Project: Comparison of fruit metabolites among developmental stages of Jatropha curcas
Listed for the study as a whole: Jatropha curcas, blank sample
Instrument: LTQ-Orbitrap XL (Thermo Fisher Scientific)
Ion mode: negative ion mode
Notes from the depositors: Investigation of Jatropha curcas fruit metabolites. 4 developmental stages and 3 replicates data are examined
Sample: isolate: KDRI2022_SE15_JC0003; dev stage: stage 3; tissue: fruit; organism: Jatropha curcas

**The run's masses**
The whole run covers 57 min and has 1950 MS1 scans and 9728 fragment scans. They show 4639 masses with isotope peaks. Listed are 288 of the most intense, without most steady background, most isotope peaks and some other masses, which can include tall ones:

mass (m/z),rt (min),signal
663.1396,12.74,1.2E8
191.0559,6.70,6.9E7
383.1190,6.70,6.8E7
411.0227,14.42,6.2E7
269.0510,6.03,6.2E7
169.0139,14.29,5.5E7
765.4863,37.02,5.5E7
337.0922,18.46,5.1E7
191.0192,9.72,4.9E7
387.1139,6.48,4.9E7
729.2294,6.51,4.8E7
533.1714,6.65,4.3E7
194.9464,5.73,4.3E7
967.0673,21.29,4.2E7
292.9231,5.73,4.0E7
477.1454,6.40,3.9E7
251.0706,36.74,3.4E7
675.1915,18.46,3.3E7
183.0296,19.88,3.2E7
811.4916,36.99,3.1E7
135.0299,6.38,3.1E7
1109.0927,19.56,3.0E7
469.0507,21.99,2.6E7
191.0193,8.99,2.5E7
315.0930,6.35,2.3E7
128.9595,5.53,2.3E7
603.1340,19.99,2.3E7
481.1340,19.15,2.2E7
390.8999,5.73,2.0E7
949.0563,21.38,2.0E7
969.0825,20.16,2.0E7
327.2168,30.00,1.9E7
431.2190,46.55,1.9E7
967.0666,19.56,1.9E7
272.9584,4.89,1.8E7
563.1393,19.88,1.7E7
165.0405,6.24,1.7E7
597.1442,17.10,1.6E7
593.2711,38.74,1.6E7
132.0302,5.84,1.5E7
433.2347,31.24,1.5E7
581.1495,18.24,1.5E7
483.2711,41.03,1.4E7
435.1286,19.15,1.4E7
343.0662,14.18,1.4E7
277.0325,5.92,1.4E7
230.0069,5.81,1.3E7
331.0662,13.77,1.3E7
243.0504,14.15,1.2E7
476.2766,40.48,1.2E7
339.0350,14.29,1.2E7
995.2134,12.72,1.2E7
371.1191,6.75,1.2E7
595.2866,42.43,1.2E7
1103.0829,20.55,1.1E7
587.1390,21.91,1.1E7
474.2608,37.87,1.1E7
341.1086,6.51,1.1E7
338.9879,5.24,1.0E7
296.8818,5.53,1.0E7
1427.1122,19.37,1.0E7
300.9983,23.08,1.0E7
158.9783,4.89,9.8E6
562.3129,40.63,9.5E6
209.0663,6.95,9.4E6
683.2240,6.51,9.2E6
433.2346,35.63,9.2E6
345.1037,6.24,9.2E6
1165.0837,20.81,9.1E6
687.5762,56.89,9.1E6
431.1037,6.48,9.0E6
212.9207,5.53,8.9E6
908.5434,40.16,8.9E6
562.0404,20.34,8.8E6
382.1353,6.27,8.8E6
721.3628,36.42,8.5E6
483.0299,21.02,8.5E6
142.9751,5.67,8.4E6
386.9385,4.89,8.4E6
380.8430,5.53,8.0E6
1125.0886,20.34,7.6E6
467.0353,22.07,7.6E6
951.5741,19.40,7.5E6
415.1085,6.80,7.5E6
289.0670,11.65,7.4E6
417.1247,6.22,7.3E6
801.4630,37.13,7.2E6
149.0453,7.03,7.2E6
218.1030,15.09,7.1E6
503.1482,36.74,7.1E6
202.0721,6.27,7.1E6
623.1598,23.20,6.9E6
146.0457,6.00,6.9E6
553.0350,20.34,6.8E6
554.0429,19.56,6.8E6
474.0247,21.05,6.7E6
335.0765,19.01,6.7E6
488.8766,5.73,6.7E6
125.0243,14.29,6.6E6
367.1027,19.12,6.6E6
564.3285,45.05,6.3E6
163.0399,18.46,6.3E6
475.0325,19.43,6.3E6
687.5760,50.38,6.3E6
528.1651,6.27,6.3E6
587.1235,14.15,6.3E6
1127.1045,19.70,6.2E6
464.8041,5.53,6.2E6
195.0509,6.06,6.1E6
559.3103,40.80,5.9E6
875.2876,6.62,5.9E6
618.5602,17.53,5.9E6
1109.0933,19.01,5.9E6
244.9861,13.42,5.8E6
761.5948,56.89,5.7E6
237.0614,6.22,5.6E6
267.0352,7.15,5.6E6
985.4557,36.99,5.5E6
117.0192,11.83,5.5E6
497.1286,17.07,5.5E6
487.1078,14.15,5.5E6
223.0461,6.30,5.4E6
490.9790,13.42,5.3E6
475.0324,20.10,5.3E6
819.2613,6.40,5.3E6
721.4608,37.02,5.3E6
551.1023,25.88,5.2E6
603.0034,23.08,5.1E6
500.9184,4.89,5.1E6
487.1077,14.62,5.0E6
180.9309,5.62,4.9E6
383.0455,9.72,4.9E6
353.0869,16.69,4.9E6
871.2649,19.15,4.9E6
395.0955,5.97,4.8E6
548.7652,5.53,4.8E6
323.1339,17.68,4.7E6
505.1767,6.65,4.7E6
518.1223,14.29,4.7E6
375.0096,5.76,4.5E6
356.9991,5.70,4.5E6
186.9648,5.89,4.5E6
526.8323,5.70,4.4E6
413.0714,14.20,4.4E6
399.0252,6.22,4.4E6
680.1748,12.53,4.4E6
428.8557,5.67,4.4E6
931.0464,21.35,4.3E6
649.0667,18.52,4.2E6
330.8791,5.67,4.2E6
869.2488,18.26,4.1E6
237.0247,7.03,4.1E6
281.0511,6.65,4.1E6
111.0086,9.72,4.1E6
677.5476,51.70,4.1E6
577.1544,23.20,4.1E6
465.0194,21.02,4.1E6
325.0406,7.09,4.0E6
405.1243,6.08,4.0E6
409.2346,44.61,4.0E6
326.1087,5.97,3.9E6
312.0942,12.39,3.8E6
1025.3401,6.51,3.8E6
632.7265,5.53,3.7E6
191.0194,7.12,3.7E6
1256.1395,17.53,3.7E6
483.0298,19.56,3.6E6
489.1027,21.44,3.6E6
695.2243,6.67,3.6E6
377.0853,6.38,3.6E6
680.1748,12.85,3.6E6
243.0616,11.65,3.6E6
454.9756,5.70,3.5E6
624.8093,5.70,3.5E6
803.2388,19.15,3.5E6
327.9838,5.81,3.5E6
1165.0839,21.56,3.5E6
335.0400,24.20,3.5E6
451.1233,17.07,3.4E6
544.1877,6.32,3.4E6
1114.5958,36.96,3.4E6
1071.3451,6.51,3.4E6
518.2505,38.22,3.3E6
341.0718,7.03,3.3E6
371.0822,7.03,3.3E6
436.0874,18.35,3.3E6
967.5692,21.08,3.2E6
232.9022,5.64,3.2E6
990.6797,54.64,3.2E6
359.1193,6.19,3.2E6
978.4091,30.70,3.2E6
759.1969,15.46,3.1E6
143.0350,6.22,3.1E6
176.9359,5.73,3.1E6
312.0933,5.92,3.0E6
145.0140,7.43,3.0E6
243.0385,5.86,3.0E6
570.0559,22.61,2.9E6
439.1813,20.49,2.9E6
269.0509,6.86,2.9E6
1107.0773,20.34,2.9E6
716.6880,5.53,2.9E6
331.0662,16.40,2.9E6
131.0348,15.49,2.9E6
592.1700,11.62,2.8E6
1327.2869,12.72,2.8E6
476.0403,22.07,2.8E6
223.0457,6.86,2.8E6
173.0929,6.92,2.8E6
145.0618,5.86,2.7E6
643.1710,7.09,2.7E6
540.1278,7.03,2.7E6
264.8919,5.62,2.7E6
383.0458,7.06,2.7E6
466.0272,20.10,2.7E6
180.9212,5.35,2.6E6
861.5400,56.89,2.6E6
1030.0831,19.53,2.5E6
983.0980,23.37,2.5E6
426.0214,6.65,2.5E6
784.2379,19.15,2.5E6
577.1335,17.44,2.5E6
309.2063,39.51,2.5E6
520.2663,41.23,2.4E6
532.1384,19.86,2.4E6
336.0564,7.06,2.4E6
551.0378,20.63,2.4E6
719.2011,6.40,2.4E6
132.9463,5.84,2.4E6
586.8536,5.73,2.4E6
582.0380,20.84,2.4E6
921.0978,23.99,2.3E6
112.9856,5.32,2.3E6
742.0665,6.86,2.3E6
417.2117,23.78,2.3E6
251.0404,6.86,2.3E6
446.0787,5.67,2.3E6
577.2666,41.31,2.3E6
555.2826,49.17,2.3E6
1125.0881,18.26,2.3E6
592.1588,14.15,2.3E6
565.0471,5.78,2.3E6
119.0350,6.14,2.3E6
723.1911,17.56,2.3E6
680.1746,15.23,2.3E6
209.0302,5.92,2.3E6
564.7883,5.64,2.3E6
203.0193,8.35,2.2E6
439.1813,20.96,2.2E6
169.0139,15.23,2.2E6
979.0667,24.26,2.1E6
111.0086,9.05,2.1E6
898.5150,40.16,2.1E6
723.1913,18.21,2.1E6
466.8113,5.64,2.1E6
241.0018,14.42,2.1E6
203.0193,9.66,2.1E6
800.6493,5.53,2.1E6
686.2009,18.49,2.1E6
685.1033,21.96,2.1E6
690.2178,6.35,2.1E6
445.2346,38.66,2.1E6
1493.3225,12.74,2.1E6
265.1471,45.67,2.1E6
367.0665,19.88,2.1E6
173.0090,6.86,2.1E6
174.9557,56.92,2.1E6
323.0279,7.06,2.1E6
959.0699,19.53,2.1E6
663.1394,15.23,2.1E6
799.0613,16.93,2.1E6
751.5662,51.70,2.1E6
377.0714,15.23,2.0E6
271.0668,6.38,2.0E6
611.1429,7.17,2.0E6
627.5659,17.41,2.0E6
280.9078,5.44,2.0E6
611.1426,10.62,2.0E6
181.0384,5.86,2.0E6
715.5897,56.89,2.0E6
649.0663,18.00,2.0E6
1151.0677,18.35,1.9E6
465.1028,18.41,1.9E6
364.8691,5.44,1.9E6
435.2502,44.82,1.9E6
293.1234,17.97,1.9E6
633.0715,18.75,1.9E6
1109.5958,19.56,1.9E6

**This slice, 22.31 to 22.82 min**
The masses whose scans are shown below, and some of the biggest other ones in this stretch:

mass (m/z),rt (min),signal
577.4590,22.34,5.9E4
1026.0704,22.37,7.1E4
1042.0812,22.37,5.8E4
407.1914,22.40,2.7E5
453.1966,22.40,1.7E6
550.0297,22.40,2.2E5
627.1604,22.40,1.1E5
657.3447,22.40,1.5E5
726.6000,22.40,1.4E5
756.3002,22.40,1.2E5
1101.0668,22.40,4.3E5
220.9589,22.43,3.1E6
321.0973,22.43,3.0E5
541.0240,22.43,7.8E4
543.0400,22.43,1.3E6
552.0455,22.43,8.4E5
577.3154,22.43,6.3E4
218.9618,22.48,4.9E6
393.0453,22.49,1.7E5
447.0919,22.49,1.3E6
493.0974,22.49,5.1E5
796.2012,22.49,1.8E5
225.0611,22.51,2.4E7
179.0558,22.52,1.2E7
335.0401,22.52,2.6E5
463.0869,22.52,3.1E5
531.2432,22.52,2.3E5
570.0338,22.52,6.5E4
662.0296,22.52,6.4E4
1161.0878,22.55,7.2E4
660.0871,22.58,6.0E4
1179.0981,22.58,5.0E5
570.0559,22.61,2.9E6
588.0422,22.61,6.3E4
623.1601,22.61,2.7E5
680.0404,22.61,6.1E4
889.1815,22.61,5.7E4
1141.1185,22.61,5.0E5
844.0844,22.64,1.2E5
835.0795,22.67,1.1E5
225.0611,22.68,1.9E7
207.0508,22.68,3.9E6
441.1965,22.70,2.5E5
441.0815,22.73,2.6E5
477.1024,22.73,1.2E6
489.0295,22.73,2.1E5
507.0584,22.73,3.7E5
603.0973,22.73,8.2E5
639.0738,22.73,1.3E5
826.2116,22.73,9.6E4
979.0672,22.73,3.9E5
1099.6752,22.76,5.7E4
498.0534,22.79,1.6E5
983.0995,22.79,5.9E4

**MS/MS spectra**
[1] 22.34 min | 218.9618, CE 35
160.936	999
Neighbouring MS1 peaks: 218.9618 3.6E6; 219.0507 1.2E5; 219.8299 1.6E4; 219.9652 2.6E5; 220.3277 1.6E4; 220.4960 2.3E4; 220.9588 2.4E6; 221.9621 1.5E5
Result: Composition C8H5Cl2O3-; not identified further. A better scan would help confirm this. Much of the strong signal is not assigned to this ion.

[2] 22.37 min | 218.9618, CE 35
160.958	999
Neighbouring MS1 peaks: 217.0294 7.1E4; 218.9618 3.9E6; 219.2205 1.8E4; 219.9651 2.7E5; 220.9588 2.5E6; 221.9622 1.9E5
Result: Tentative composition C8H5Cl2O3-.
Annotated peaks: 160.958 C6H3Cl2O- loss of C2H2O2

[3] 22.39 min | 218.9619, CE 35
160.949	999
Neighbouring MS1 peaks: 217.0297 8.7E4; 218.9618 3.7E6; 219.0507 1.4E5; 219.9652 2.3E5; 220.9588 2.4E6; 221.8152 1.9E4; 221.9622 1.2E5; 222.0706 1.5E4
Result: Composition C8H5Cl2O3-; not identified further. A better scan would help confirm this. Much of the strong signal is not assigned to this ion.

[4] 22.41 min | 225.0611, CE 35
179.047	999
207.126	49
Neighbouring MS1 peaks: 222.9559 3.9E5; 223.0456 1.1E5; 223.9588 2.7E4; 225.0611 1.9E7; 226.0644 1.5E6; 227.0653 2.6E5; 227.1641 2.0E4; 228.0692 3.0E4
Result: Tentative composition C7H13O8-. A better scan would help confirm this. Much of the strong signal is not assigned to this ion.

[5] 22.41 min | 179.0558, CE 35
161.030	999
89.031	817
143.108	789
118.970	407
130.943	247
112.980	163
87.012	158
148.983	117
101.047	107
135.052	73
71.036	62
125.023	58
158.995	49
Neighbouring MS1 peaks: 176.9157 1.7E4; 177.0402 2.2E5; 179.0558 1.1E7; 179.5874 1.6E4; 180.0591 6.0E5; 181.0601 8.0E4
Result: Tentative composition C6H11O6-. This ion alone may not settle the call. Much of the strong signal is not assigned to this ion.

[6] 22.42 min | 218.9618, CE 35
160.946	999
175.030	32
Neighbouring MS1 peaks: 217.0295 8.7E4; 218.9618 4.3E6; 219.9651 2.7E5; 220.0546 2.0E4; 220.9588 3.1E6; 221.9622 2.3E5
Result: Tentative composition C8H5Cl2O3-. Much of the strong signal is not assigned to this ion.

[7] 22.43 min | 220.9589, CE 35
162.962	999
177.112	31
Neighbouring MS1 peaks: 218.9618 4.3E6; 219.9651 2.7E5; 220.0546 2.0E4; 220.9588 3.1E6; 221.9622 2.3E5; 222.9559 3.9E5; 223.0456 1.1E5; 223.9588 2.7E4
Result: Composition C8H5Cl2O3-; not identified further. The selected precursor is its M+2 isotope peak.

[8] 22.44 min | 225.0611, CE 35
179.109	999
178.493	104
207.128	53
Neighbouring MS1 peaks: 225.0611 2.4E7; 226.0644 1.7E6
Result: Tentative composition C7H13O8-. A better scan would help confirm this. Much of the strong signal is not assigned to this ion.

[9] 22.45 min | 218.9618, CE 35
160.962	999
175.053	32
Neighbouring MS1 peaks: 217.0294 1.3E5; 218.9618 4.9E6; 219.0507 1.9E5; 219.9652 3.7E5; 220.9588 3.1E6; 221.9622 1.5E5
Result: Composition C8H5Cl2O3-; not identified further. Much of the strong signal is not assigned to this ion.

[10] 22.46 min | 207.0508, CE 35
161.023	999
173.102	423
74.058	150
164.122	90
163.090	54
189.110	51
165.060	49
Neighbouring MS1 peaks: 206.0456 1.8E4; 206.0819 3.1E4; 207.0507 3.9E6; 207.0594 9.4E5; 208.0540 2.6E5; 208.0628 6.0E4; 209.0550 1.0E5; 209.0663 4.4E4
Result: Tentative composition C7H11O7-. This ion alone may not settle the call. Much of the strong signal is not assigned to this ion.

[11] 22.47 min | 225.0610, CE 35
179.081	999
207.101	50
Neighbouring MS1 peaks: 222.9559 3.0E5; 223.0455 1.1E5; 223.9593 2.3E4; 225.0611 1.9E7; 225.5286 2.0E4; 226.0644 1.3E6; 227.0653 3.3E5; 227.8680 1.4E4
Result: Tentative composition C7H13O8-. A better scan would help confirm this. Much of the strong signal is not assigned to this ion.

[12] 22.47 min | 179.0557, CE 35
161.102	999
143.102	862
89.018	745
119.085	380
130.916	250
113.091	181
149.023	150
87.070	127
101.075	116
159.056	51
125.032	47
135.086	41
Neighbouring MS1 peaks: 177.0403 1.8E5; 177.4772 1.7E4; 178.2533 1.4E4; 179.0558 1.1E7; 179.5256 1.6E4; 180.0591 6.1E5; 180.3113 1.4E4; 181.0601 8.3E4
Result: Tentative composition C6H11O6-. This ion alone may not settle the call. Much of the strong signal is not assigned to this ion.

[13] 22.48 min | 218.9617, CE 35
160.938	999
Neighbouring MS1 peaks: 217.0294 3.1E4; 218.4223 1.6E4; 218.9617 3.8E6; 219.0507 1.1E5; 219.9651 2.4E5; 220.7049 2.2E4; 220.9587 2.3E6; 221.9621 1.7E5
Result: Composition C8H5Cl2O3-; not identified further. A better scan would help confirm this. Much of the strong signal is not assigned to this ion.

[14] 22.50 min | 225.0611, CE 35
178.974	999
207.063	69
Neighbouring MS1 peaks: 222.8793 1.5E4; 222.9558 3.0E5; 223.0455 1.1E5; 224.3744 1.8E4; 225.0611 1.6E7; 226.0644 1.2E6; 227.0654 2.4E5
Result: Tentative composition C7H13O8-. A better scan would help confirm this. Much of the strong signal is not assigned to this ion.

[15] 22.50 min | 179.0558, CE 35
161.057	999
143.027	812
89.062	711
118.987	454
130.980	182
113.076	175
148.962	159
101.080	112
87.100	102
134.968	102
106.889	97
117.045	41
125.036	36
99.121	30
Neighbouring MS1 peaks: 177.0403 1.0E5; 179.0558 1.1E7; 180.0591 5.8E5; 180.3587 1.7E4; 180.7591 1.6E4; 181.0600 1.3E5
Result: Tentative composition C6H11O6-. This ion alone may not settle the call. Much of the strong signal is not assigned to this ion.

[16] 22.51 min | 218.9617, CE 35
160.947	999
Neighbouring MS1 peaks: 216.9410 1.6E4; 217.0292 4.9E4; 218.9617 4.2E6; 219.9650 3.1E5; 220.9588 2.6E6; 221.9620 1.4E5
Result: Tentative composition C8H5Cl2O3-. Much of the strong signal is not assigned to this ion.

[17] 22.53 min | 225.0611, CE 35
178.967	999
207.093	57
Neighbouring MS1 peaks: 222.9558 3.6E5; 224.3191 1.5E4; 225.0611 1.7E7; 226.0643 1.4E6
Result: Tentative composition C7H13O8-. A better scan would help confirm this. Much of the strong signal is not assigned to this ion.

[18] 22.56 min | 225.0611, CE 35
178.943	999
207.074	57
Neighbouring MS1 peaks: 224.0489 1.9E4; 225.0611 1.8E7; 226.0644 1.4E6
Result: Tentative composition C7H13O8-. A better scan would help confirm this. Much of the strong signal is not assigned to this ion.

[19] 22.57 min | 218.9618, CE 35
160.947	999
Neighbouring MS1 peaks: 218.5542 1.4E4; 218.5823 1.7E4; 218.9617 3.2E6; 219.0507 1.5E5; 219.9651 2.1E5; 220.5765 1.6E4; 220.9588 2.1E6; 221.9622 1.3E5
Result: Composition C8H5Cl2O3-; not identified further. A better scan would help confirm this. Much of the strong signal is not assigned to this ion.

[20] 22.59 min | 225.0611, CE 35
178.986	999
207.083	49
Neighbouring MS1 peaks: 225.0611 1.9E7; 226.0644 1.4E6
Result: Tentative composition C7H13O8-. A better scan would help confirm this. Much of the strong signal is not assigned to this ion.

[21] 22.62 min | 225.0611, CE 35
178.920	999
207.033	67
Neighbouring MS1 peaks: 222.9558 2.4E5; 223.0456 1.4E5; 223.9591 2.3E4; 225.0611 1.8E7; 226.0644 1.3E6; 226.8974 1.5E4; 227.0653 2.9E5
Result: Tentative composition C7H13O8-. A better scan would help confirm this. Much of the strong signal is not assigned to this ion.

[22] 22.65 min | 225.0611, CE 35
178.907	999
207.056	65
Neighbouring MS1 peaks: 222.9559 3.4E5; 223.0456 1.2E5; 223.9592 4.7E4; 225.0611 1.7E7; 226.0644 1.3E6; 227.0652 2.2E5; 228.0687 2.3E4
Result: Tentative composition C7H13O8-. A better scan would help confirm this. Much of the strong signal is not assigned to this ion.

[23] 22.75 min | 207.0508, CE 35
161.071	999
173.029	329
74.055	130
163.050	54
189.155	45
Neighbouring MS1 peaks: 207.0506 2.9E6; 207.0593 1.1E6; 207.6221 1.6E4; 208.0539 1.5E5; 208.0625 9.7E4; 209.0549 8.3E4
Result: Tentative composition C7H11O7-. This ion alone may not settle the call. Much of the strong signal is not assigned to this ion.

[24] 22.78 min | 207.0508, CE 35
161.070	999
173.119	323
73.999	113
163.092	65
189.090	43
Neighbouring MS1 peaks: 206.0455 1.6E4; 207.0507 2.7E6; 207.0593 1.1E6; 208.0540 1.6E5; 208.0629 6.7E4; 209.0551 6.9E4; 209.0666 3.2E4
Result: Tentative composition C7H11O7-. This ion alone may not settle the call. Much of the strong signal is not assigned to this ion.

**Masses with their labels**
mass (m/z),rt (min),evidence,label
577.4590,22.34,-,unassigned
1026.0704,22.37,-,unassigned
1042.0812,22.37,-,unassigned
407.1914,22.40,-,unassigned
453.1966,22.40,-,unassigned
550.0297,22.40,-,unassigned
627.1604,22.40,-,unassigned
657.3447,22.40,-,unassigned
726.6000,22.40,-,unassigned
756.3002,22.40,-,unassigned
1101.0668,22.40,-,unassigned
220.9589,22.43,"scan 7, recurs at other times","perhaps an isotope peak of C8H5Cl2O3- (perhaps background, or a peak's tail)"
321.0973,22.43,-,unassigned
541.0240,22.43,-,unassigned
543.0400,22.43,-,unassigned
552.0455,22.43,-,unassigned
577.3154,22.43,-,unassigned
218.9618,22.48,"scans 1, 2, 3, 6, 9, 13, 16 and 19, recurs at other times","probably C8H5Cl2O3- (the spectrum may be mixed) (perhaps background, or a peak's tail)"
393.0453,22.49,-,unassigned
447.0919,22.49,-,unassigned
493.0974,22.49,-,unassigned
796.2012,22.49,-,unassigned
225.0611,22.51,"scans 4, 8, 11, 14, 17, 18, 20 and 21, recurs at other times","tentatively C7H13O8- (the spectrum may be mixed) (perhaps background, or a peak's tail)"
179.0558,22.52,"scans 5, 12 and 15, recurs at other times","tentatively C6H11O6- (the spectrum may be mixed) (perhaps background, or a peak's tail)"
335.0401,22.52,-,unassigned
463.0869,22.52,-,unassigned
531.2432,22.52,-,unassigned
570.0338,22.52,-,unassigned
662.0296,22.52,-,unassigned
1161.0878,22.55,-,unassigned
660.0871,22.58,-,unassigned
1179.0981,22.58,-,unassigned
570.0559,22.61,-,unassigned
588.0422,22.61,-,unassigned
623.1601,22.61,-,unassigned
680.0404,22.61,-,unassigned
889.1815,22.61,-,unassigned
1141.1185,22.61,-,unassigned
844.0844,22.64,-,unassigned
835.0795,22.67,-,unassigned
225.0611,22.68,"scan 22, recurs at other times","tentatively C7H13O8- (the spectrum may be mixed) (perhaps background, or a peak's tail)"
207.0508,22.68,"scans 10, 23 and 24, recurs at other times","tentatively C7H11O7- (the spectrum may be mixed) (perhaps background, or a peak's tail)"
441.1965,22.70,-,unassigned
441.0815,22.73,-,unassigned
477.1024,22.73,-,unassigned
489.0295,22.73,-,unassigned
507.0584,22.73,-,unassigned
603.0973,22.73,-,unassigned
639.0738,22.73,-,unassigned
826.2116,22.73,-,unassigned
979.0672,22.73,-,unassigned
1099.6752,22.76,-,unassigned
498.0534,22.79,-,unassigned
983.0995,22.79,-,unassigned